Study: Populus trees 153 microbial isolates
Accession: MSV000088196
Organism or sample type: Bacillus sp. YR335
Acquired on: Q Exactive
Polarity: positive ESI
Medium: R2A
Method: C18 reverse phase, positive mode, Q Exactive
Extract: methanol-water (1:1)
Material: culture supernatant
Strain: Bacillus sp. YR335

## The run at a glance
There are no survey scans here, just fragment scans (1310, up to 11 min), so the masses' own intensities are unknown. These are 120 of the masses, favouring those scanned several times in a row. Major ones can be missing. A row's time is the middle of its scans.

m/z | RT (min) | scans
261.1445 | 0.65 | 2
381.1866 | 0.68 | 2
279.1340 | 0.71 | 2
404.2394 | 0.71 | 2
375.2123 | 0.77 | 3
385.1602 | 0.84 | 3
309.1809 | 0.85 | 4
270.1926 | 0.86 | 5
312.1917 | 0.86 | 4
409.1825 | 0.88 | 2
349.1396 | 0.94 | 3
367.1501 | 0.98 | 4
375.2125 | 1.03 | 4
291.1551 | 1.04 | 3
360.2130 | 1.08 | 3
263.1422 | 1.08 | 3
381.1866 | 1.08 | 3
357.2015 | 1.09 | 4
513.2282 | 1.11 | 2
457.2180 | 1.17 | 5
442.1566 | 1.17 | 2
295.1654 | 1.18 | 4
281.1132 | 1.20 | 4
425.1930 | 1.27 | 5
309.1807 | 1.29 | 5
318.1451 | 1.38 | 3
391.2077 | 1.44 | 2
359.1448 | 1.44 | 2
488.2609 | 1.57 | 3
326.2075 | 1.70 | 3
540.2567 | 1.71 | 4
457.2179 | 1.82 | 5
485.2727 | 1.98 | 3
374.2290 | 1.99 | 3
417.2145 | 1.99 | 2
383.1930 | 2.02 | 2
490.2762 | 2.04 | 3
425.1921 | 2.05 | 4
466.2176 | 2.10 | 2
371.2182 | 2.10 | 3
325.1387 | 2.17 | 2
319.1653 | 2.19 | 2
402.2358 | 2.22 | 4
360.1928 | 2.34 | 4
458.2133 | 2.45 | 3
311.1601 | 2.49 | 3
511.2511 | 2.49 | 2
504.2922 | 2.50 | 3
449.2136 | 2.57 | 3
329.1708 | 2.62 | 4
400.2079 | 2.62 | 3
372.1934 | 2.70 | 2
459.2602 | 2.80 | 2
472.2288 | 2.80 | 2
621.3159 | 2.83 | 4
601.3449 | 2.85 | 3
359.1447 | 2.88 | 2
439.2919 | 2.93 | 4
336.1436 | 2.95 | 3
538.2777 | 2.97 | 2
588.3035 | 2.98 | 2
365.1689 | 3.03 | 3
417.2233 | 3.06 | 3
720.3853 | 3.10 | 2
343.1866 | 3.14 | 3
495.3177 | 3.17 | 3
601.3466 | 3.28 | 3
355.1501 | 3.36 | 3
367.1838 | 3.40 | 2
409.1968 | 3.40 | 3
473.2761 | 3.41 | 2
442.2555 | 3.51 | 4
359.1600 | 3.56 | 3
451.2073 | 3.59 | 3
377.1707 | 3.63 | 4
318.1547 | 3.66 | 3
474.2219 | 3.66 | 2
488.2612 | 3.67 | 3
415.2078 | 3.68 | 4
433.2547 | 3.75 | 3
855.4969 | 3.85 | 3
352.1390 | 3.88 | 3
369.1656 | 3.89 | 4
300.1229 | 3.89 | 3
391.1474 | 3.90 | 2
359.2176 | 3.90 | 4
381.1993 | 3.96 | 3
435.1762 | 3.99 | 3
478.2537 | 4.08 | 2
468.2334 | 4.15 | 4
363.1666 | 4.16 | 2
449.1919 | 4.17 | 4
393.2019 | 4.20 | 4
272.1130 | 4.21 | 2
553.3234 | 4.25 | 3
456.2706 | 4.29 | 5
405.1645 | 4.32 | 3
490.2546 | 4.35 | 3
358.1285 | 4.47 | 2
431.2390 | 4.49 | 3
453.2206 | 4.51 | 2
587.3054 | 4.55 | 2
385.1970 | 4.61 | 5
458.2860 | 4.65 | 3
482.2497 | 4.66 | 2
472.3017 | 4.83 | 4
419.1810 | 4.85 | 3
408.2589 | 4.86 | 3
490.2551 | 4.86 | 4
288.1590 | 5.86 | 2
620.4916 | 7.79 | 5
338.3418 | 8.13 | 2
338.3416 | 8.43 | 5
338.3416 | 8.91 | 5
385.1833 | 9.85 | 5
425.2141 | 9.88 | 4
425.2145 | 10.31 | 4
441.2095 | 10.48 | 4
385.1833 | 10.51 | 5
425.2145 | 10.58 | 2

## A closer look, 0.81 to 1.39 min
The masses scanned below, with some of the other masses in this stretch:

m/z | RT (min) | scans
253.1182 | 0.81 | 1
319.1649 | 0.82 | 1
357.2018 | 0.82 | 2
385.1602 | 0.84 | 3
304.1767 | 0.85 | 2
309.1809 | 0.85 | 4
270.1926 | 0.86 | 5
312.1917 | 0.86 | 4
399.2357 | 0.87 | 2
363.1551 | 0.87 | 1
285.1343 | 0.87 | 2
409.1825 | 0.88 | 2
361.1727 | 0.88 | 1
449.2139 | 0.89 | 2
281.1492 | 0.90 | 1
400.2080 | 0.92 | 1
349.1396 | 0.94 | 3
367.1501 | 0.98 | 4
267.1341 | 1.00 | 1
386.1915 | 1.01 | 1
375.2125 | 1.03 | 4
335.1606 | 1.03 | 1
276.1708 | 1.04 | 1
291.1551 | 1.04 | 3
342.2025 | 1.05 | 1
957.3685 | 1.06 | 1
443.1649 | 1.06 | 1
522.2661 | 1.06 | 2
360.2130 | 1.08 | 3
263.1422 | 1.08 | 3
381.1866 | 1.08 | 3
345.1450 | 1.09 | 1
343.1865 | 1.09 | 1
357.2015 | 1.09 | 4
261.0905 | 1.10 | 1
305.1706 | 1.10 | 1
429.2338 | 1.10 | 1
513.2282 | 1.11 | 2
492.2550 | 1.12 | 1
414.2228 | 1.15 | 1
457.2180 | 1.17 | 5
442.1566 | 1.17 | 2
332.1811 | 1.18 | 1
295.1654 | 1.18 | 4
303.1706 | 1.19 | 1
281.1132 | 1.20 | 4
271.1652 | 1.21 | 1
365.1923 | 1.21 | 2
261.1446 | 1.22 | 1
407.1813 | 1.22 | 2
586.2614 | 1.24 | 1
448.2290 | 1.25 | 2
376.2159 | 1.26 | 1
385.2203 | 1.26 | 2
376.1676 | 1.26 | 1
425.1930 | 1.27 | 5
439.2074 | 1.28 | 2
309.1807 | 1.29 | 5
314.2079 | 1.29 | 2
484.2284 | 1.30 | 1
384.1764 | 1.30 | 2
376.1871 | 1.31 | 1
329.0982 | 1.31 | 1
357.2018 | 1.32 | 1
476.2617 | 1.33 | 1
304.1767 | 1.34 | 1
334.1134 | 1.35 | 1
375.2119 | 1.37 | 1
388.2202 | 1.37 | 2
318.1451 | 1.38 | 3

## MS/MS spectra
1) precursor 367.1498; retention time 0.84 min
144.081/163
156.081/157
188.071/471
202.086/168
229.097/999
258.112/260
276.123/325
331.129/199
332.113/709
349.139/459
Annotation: [M+H]+ of C17H22N2O7; probably 1-beta-D-Glucopyranosyl-L-tryptophan, NC(Cc1cn(C2OC(CO)C(O)C(O)C2O)c2ccccc12)C(=O)O or a near isomer.
Annotated peaks:
  349.139: C17H21N2O6+
  332.113: C17H18NO6+
  331.129: C17H19N2O5+
  276.123: C15H18NO4+
  258.112: C15H16NO3+
  229.097: C13H13N2O2+
  202.086: C12H12NO2+
  188.071: C11H10NO2+
  156.081: C11H10N+
  144.081: C10H10N+

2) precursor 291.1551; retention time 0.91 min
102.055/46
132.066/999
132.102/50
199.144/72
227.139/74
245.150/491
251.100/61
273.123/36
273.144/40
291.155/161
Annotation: Likely formula C12H22N2O6 ([M+H]+, ion C12H23N2O6+).
Annotated peaks:
  291.155: precursor
  245.150: C11H21N2O4+
  227.139: C11H19N2O3+
  199.144: C10H19N2O2+
  132.102: C6H14NO2+
  132.066: C5H10NO3+
  102.055: C4H8NO2+

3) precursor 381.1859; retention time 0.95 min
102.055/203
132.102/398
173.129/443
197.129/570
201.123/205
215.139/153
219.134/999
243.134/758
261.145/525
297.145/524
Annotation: Likely formula C15H28N2O9 ([M+H]+, ion C15H29N2O9+).
Annotated peaks:
  297.145: C14H21N2O5+
  261.145: C11H21N2O5+
  243.134: C11H19N2O4+
  219.134: C9H19N2O4+
  215.139: C10H19N2O3+
  201.123: C9H17N2O3+
  197.129: C10H17N2O2+
  173.129: C8H17N2O2+
  132.102: C6H14NO2+
  102.055: C4H8NO2+

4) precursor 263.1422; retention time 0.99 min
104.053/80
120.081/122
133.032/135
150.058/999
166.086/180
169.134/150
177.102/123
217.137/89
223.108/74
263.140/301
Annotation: Tentatively H-Ile-Met-OH, CCC(C)C(N)C(=O)NC(CCSC)C(=O)O or a related isomer (C11H22N2O3S, [M+H]+).
Annotated peaks:
  263.140: precursor
  217.137: C10H21N2OS+
  177.102: C10H13N2O+
  169.134: C9H17N2O+
  166.086: C9H12NO2+
  150.058: C5H12NO2S+
  133.032: C5H9O2S+
  104.053: C4H10NS+

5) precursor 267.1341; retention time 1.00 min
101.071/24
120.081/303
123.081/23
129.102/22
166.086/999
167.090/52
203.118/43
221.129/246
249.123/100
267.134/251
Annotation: The ion is C13H19N2O4+.
Annotated peaks:
  267.134: precursor
  249.123: C13H17N2O3+
  221.129: C12H17N2O2+
  203.118: C12H15N2O+
  166.086: C9H12NO2+

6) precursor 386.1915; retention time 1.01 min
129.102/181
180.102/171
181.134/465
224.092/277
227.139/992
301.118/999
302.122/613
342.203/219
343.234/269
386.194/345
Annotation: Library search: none. Formula: undetermined. Mass differences fit CO2 to 342.203.

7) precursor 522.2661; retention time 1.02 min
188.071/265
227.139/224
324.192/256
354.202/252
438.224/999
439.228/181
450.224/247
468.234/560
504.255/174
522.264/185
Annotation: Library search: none. Formula: undetermined. Mass differences fit H2O to 504.255, 3 H2O to 468.234.

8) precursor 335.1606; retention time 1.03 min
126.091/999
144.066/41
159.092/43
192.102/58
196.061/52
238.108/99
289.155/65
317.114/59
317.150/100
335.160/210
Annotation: Likely formula C17H22N2O5 ([M+H]+, ion C17H23N2O5+).
Annotated peaks:
  335.160: precursor
  317.150: C17H21N2O4+
  289.155: C16H21N2O3+
  238.108: C12H16NO4+
  196.061: C9H10NO4+
  192.102: C11H14NO2+
  159.092: C10H11N2+
  144.066: C6H10NO3+
  126.091: C7H12NO+

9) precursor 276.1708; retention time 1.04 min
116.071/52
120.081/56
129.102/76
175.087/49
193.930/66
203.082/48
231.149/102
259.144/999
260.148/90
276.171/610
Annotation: The ion is C15H22N3O2+.
Annotated peaks:
  276.171: precursor
  259.144: C15H19N2O2+
  231.149: C14H19N2O+
  203.082: C11H11N2O2+
  175.087: C10H11N2O+
  116.071: C5H10NO2+
Ranked candidates for C15H21N3O2 [M+H]+:
  3-(4-aminobutyl)-6-benzylpiperazine-2,5-dione, NCCCCC1NC(=O)C(Cc2ccccc2)NC1=O: 39%
  not listed: 61%

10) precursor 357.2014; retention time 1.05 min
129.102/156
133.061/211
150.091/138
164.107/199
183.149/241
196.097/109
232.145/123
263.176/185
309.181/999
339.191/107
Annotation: Ion formula probably C17H29N2O6+. This scan alone may not settle the call.
Annotated peaks:
  339.191: C17H27N2O5+
  309.181: C16H25N2O4+
  263.176: C15H23N2O2+
  196.097: C10H14NO3+
  183.149: C10H19N2O+
  164.107: C10H14NO+
  150.091: C9H12NO+
  133.061: C4H9N2O3+

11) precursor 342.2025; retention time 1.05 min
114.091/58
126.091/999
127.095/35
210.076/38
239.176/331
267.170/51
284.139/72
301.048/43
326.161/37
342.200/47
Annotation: Ion formula probably C16H28N3O5+. This scan alone may not settle the call.
Annotated peaks:
  342.200: precursor
  267.170: C14H23N2O3+
  239.176: C13H23N2O2+
  126.091: C7H12NO+
  114.091: C6H12NO+

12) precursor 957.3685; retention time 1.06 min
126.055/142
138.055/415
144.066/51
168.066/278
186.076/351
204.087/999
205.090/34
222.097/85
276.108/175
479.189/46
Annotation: The ion is C38H61N4O24+.
Annotated peaks:
  276.108: C11H18NO7+
  222.097: C8H16NO6+
  204.087: C8H14NO5+
  186.076: C8H12NO4+
  168.066: C8H10NO3+
  144.066: C6H10NO3+
  138.055: C7H8NO2+
  126.055: C6H8NO2+
Ranked candidates:
  CC(=O)NC1C(OC2C(CO)OC(OC3C(CO)OC(OC4C5COC(O5)C(NC(C)=O)C4OC(C)C(=O)O)C(NC(C)=O)C3O)C(NC(C)=O)C2OC(C)C(=O)O)OC(CO)C(O)C1O as [M+H]+: 27%
  opyranose, CC(=O)NC1C(OC2C(CO)OC(OC3C(CO)OC(OC4C(CO)OC(O)C(NC(C)=O)C4OC(C)C(=O)O)C(NC(C)=O)C3O)C(NC(C)=O)C2OC(C)C(=O)O)OC(CO)C(O)C1O as [M+H-H2O]+: 11%
  CC(=O)NC1C(O)OC(CO)C(OC2OC(CO)C(OC3OC(CO)C(OC4OC(CO)C(O)C(OC(C)C(=O)O)C4NC(C)=O)C(O)C3NC(C)=O)C(OC(C)C(=O)O)C2NC(C)=O)C1O as [M+H-H2O]+: 8%
  not listed: 54%

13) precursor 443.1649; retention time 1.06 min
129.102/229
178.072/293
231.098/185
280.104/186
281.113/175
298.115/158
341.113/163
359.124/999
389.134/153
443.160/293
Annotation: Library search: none. Formula: undetermined. Mass differences fit 3 H2O to 389.134.

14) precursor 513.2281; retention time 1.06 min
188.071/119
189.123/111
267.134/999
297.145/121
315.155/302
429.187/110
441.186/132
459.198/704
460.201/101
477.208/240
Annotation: Likely formula C20H36N2O13 ([M+H]+, ion C20H37N2O13+). This scan alone may not settle the call.
Annotated peaks:
  477.208: C20H33N2O11+
  459.198: C20H31N2O10+
  441.186: C20H29N2O9+
  429.187: C19H29N2O9+
  315.155: C14H23N2O6+
  267.134: C13H19N2O4+
  189.123: C8H17N2O3+
  188.071: C11H10NO2+

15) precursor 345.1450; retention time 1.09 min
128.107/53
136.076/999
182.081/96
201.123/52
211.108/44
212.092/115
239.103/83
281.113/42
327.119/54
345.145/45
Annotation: Likely formula C18H20N2O5 ([M+H]+, ion C18H21N2O5+). Class: Carboxylic acids and derivatives.
Annotated peaks:
  345.145: precursor
  281.113: C13H17N2O5+
  239.103: C11H15N2O4+
  212.092: C10H14NO4+
  211.108: C10H15N2O3+
  182.081: C9H12NO3+
  136.076: C8H10NO+
  128.107: C7H14NO+

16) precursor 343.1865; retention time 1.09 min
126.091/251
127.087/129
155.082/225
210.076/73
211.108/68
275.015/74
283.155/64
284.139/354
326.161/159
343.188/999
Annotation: Likely formula C17H22N6O2 ([M+H]+, ion C17H23N6O2+).
Annotated peaks:
  343.188: precursor
  326.161: C17H20N5O2+
  284.139: C16H18N3O2+
  283.155: C16H19N4O+
  155.082: C7H11N2O2+
  127.087: C6H11N2O+
  126.091: C7H12NO+
Ranked candidates for C17H22N6O2 [M+H]+:
  NC(N)=NCCCC1NC(=O)C(Cc2c[nH]c3ccccc23)NC1=O: 17%
  not listed: 83%

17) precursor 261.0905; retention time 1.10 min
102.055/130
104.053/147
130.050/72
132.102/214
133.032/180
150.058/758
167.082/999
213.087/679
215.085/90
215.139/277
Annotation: Likely formula C10H16N2O4S ([M+H]+, ion C10H17N2O4S+).
Annotated peaks:
  215.085: C9H15N2O2S+
  213.087: C9H13N2O4+
  167.082: C8H11N2O2+
  150.058: C5H12NO2S+
  133.032: C5H9O2S+
  132.102: C6H14NO2+
  130.050: C5H8NO3+
  104.053: C4H10NS+
  102.055: C4H8NO2+

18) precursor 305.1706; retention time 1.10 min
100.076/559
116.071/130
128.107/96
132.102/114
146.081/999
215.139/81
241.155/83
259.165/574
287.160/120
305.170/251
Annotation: Likely formula C13H24N2O6 ([M+H]+, ion C13H25N2O6+).
Annotated peaks:
  305.170: precursor
  287.160: C13H23N2O5+
  259.165: C12H23N2O4+
  241.155: C12H21N2O3+
  215.139: C10H19N2O3+
  146.081: C6H12NO3+
  132.102: C6H14NO2+
  128.107: C7H14NO+
  116.071: C5H10NO2+
  100.076: C5H10NO+

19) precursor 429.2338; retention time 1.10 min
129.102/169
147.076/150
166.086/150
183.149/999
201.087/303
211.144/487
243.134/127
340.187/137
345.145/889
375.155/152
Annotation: Ion formula probably C19H33N4O7+. This scan alone may not settle the call.
Annotated peaks:
  340.187: C16H26N3O5+
  243.134: C11H19N2O4+
  211.144: C11H19N2O2+
  201.087: C8H13N2O4+
  183.149: C10H19N2O+
  166.086: C9H12NO2+
  147.076: C5H11N2O3+

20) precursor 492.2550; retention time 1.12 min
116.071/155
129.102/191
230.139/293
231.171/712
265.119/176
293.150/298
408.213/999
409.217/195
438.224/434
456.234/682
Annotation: Likely formula C21H37N3O10 ([M+H]+, ion C21H38N3O10+). Class: Carboxylic acids and derivatives.
Annotated peaks:
  456.234: C21H34N3O8+
  438.224: C21H32N3O7+
  408.213: C20H30N3O6+
  265.119: C13H17N2O4+
  231.171: C11H23N2O3+
  230.139: C11H20NO4+
  116.071: C5H10NO2+

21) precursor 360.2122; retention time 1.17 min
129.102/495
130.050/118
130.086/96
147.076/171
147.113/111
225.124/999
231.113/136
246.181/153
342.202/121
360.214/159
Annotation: Likely formula C16H29N3O6 ([M+H]+, ion C16H30N3O6+).
Annotated peaks:
  360.214: precursor
  342.202: C16H28N3O5+
  246.181: C11H24N3O3+
  231.113: C13H15N2O2+
  225.124: C11H17N2O3+
  147.113: C6H15N2O2+
  147.076: C5H11N2O3+
  130.086: C6H12NO2+
  130.050: C5H8NO3+

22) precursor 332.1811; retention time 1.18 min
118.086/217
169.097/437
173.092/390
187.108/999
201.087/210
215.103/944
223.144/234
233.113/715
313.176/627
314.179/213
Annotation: Likely formula C14H25N3O6 ([M+H]+, ion C14H26N3O6+).
Annotated peaks:
  233.113: C9H17N2O5+
  223.144: C12H19N2O2+
  215.103: C9H15N2O4+
  201.087: C8H13N2O4+
  187.108: C8H15N2O3+
  173.092: C7H13N2O3+
  169.097: C8H13N2O2+
  118.086: C5H12NO2+

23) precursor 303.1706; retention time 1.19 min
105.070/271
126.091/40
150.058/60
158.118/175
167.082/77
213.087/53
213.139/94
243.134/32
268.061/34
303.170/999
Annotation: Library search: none. Formula candidates: C17H23N2O3+ 0.19. Low-mass fragments fit 167.082 C8H11N2O2+, 158.118 C8H16NO2+, 126.091 C7H12NO+, 105.070 C8H9+.

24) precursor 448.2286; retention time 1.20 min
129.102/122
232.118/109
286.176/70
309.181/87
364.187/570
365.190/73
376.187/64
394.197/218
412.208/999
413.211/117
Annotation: Likely formula C19H33N3O9 ([M+H]+, ion C19H34N3O9+).
Annotated peaks:
  412.208: C19H30N3O7+
  394.197: C19H28N3O6+
  376.187: C19H26N3O5+
  364.187: C18H26N3O5+
  309.181: C16H25N2O4+
  286.176: C13H24N3O4+
  232.118: C10H18NO5+

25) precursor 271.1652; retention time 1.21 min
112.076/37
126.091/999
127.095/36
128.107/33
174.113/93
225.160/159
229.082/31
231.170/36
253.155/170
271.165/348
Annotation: Likely formula C13H22N2O4 ([M+H]+, ion C13H23N2O4+). Class: Carboxylic acids and derivatives.
Annotated peaks:
  271.165: precursor
  253.155: C13H21N2O3+
  225.160: C12H21N2O2+
  174.113: C8H16NO3+
  126.091: C7H12NO+

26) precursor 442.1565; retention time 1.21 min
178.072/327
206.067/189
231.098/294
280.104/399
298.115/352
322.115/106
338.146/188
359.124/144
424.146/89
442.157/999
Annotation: Ion formula probably C17H24N5O9+.
Annotated peaks:
  442.157: precursor
  424.146: C17H22N5O8+
  338.146: C14H20N5O5+
  322.115: C13H16N5O5+
  280.104: C11H14N5O4+
  231.098: C9H15N2O5+
  206.067: C8H8N5O2+
  178.072: C7H8N5O+

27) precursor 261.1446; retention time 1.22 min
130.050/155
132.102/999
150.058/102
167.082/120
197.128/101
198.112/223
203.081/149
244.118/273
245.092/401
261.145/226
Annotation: [M+H]+ of C11H20N2O5; probably gamma-Glutamylleucine, CC(C)CC(NC(=O)CCC(N)C(=O)O)C(=O)O or a near isomer. Class: Carboxylic acids and derivatives.
Annotated peaks:
  261.145: precursor
  244.118: C11H18NO5+
  198.112: C10H16NO3+
  197.128: C10H17N2O2+
  167.082: C8H11N2O2+
  132.102: C6H14NO2+
  130.050: C5H8NO3+
Ranked candidates for C11H20N2O5 [M+H]+:
  gamma-Glutamylleucine, CC(C)CC(NC(=O)CCC(N)C(=O)O)C(=O)O: 28%
  gamma-Glu-Ile, CCC(C)C(NC(=O)CCC(N)C(=O)O)C(=O)O: 9%
  not listed: 63%

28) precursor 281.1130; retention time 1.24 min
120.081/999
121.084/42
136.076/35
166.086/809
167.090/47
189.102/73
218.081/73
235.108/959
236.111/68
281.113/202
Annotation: Formula C13H16N2O5, ion [M+H]+. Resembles Asp-Phe (NC(CC(=O)O)C(O)=NC(Cc1ccccc1)C(=O)O) but not peak for peak; possibly an isomer.
Annotated peaks:
  281.113: precursor
  235.108: C12H15N2O3+
  166.086: C9H12NO2+

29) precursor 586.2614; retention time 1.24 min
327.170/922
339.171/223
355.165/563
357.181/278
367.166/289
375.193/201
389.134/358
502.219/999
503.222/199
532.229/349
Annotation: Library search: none. Formula: undetermined. Mass differences fit 3 H2O to 532.229.

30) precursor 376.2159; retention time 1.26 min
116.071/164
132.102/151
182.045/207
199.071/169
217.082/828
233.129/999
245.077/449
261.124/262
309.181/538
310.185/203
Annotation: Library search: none. Formula: undetermined. Low-mass fragments fit 132.102 C6H14NO2+, 116.071 C5H10NO2+.

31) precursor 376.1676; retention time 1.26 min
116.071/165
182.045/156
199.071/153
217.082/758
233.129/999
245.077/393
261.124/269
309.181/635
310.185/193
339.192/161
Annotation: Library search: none. Formula: undetermined. Low-mass fragments fit 116.071 C5H10NO2+.

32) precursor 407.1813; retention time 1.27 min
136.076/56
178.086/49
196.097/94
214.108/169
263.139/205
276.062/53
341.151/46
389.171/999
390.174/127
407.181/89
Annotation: Likely formula C20H26N2O7 ([M+H]+, ion C20H27N2O7+).
Annotated peaks:
  407.181: precursor
  389.171: C20H25N2O6+
  341.151: C19H21N2O4+
  263.139: C14H19N2O3+
  214.108: C10H16NO4+
  196.097: C10H14NO3+
  178.086: C10H12NO2+
  136.076: C8H10NO+

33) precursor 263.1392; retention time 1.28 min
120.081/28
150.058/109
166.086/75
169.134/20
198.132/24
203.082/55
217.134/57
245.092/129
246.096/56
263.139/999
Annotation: Ion formula probably C14H19N2O3+. Possibly formed in the source.

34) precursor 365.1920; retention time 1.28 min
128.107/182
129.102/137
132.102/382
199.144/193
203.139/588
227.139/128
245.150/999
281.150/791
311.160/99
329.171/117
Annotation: Likely formula C15H28N2O8 ([M+H]+, ion C15H29N2O8+).
Annotated peaks:
  329.171: C15H25N2O6+
  311.160: C15H23N2O5+
  281.150: C14H21N2O4+
  245.150: C11H21N2O4+
  227.139: C11H19N2O3+
  203.139: C9H19N2O3+
  199.144: C10H19N2O2+
  132.102: C6H14NO2+
  128.107: C7H14NO+

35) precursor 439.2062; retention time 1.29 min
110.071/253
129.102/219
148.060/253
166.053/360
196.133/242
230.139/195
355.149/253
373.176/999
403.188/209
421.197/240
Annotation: Ion formula probably C21H31N2O8+. Another ion of the same compound would help confirm this.
Annotated peaks:
  421.197: C21H29N2O7+
  373.176: C20H25N2O5+
  355.149: C16H23N2O7+
  230.139: C11H20NO4+
  196.133: C11H18NO2+
  166.053: C11H6N2+•
  148.060: C5H10NO4+

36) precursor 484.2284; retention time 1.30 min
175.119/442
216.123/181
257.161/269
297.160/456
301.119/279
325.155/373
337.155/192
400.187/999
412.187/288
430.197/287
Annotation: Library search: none. Formula: undetermined. Mass differences fit 3 H2O to 430.197.

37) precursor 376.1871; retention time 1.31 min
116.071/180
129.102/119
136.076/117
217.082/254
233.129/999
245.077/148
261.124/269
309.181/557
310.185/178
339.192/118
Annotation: Likely formula C19H25N3O5 ([M+H]+, ion C19H26N3O5+).
Annotated peaks:
  309.181: C16H25N2O4+
  261.124: C14H17N2O3+
  233.129: C13H17N2O2+
  217.082: C8H13N2O5+
  136.076: C8H10NO+
  116.071: C5H10NO2+
Ranked candidates for C19H25N3O5 [M+H]+:
  Pro-Tyr-Pro, O=C(NC(Cc1ccc(O)cc1)C(=O)N1CCCC1C(=O)O)C1CCCN1: 20%
  Tyr-Pro-Pro, NC(Cc1ccc(O)cc1)C(=O)N1CCCC1C(=O)N1CCCC1C(=O)O: 8%
  O=C(NC(Cc1ccccc1O)C(=O)N1CCCC1C(=O)O)C1CCCN1 (in silico): 4%
  O=C(NC(Cc1cccc(O)c1)C(=O)N1CCCC1C(=O)O)C1CCCN1 (in silico): 3%
  not listed: 65%

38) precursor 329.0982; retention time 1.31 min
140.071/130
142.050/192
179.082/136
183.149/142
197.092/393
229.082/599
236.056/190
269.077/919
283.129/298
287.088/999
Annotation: Ion formula probably C13H17N2O8+.
Annotated peaks:
  287.088: C11H15N2O7+
  269.077: C11H13N2O6+
  236.056: C11H10NO5+
  229.082: C9H13N2O5+
  197.092: C9H13N2O3+
  179.082: C9H11N2O2+
  142.050: C6H8NO3+
  140.071: C7H10NO2+

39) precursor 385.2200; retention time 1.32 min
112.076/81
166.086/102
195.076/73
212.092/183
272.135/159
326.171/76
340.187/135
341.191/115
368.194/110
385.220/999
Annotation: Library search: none. Formula: undetermined. Mass differences fit NH3 to 368.194. Low-mass fragments fit 112.076 C6H10NO+.

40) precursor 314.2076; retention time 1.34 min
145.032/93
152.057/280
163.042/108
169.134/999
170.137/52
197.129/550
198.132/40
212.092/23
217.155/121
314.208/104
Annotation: [M+H]+ of C15H27N3O4; probably Pro-Val-Val, CC(C)C(NC(=O)C(NC(=O)C1CCCN1)C(C)C)C(=O)O or a near isomer. Class: Polypeptides.
Annotated peaks:
  314.208: precursor
  217.155: C10H21N2O3+
  197.129: C10H17N2O2+
  169.134: C9H17N2O+

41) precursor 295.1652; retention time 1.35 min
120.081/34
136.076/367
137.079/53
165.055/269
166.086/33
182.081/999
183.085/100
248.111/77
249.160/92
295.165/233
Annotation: The ion is C15H23N2O4+.
Annotated peaks:
  295.165: precursor
  249.160: C14H21N2O2+
  182.081: C9H12NO3+
  165.055: C9H9O3+
  136.076: C8H10NO+

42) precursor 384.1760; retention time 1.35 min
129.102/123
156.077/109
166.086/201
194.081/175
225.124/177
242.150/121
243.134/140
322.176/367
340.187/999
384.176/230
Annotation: The ion is C17H26N3O7+.
Annotated peaks:
  384.176: precursor
  340.187: C16H26N3O5+
  322.176: C16H24N3O4+
  243.134: C11H19N2O4+
  242.150: C11H20N3O3+
  225.124: C11H17N2O3+
  194.081: C10H12NO3+
  166.086: C9H12NO2+
  156.077: C6H10N3O2+

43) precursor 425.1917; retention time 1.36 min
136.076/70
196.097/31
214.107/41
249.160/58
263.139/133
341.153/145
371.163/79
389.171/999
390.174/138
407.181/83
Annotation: Likely formula C20H28N2O8 ([M+H]+, ion C20H29N2O8+).
Annotated peaks:
  407.181: C20H27N2O7+
  389.171: C20H25N2O6+
  263.139: C14H19N2O3+
  249.160: C14H21N2O2+
  214.107: C10H16NO4+
  136.076: C8H10NO+
Ranked candidates for C20H28N2O8 [M+H]+:
  O=C(O)C(Cc1ccccc1)NC(=O)C1CCCN1CC(=O)C(O)C(O)C(O)CO (in silico): 7%
  O=C(O)C(Cc1ccccc1)NC(=O)C1CCCN1CC1(O)OC(CO)C(O)C1O (in silico): 6%
  not listed: 87%

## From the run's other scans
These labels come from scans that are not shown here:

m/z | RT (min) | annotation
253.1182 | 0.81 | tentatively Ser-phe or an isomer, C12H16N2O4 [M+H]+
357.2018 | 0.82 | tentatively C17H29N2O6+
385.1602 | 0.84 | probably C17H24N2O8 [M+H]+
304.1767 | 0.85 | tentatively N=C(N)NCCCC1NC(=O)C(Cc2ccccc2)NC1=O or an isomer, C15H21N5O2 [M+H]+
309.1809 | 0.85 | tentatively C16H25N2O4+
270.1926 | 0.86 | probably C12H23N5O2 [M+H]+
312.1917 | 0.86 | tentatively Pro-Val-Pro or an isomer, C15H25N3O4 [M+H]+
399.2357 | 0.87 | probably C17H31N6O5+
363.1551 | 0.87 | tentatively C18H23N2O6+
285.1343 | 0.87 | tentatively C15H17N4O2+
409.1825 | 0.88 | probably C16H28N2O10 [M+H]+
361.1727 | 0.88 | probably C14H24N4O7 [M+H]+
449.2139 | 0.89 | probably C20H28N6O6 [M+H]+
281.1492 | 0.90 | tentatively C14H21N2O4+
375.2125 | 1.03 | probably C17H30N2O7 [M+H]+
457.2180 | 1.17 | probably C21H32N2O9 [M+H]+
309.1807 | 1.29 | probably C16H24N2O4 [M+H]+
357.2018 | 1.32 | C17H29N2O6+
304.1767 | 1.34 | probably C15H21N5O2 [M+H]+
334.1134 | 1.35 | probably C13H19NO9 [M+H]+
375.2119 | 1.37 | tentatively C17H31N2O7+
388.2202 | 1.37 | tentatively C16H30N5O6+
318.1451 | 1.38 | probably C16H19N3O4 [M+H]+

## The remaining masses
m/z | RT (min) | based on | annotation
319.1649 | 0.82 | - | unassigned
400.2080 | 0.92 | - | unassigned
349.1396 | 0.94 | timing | probably [M+H-H2O]+ of the molecule that gives 367.1501 (likely 1-beta-D-Glucopyranosyl-L-tryptophan or an isomer)
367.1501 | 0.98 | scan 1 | likely 1-beta-D-Glucopyranosyl-L-tryptophan or an isomer, C17H22N2O7 [M+H]+
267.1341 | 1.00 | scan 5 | C13H19N2O4+
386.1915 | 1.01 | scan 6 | unassigned
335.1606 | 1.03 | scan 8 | probably C17H22N2O5 [M+H]+
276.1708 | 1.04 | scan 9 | C15H22N3O2+
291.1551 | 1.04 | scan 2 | probably C12H22N2O6 [M+H]+
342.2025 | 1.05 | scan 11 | tentatively C16H28N3O5+
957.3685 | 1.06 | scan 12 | C38H61N4O24+
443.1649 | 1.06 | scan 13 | unassigned
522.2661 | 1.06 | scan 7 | unassigned
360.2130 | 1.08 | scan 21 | probably C16H29N3O6 [M+H]+
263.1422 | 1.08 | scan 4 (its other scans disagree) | tentatively H-Ile-Met-OH or an isomer, C11H22N2O3S [M+H]+
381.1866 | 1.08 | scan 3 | probably C15H28N2O9 [M+H]+
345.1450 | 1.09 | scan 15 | probably C18H20N2O5 [M+H]+
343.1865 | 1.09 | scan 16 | probably C17H22N6O2 [M+H]+
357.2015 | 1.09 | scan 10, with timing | probably [M+H-H2O]+ of the molecule that gives 375.2125 (C17H30N2O7)
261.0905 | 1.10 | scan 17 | probably C10H16N2O4S [M+H]+
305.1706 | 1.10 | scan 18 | probably C13H24N2O6 [M+H]+
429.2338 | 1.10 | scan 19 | tentatively C19H33N4O7+
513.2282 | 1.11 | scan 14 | probably C20H36N2O13 [M+H]+
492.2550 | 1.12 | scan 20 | probably C21H37N3O10 [M+H]+
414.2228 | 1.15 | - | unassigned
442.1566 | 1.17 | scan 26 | tentatively C17H24N5O9+
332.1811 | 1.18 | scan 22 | probably C14H25N3O6 [M+H]+
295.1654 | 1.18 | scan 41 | C15H23N2O4+
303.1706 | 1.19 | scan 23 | unassigned
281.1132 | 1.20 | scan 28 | tentatively Asp-Phe or an isomer, C13H16N2O5 [M+H]+
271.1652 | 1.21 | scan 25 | probably C13H22N2O4 [M+H]+
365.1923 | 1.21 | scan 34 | probably C15H28N2O8 [M+H]+
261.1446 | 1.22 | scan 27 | likely gamma-Glutamylleucine or an isomer, C11H20N2O5 [M+H]+
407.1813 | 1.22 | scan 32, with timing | probably [M+H-H2O]+ of the molecule that gives 425.1930 (C20H28N2O8)
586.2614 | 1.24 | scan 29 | unassigned
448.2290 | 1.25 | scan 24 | probably C19H33N3O9 [M+H]+
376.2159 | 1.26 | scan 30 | unassigned
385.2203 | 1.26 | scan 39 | unassigned
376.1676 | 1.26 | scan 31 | unassigned
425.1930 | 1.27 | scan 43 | probably C20H28N2O8 [M+H]+
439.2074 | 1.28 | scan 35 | tentatively C21H31N2O8+
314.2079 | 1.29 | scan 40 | likely Pro-Val-Val or an isomer, C15H27N3O4 [M+H]+
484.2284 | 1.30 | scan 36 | unassigned
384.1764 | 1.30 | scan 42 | C17H26N3O7+
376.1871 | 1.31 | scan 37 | probably C19H25N3O5 [M+H]+
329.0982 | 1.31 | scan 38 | tentatively C13H17N2O8+
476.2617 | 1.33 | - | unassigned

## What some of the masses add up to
- At 0.98 min, 2 masses probably come from one molecule, likely 1-beta-D-Glucopyranosyl-L-tryptophan or an isomer (C17H22N2O7): 367.1501 [M+H]+ and 349.1396 [M+H-H2O]+.
- At 1.03 min, 2 masses probably come from one molecule, C17H30N2O7: 375.2125 [M+H]+ and 357.2015 [M+H-H2O]+.
- At 1.27 min, 2 masses probably come from one molecule, C20H28N2O8: 425.1930 [M+H]+ and 407.1813 [M+H-H2O]+.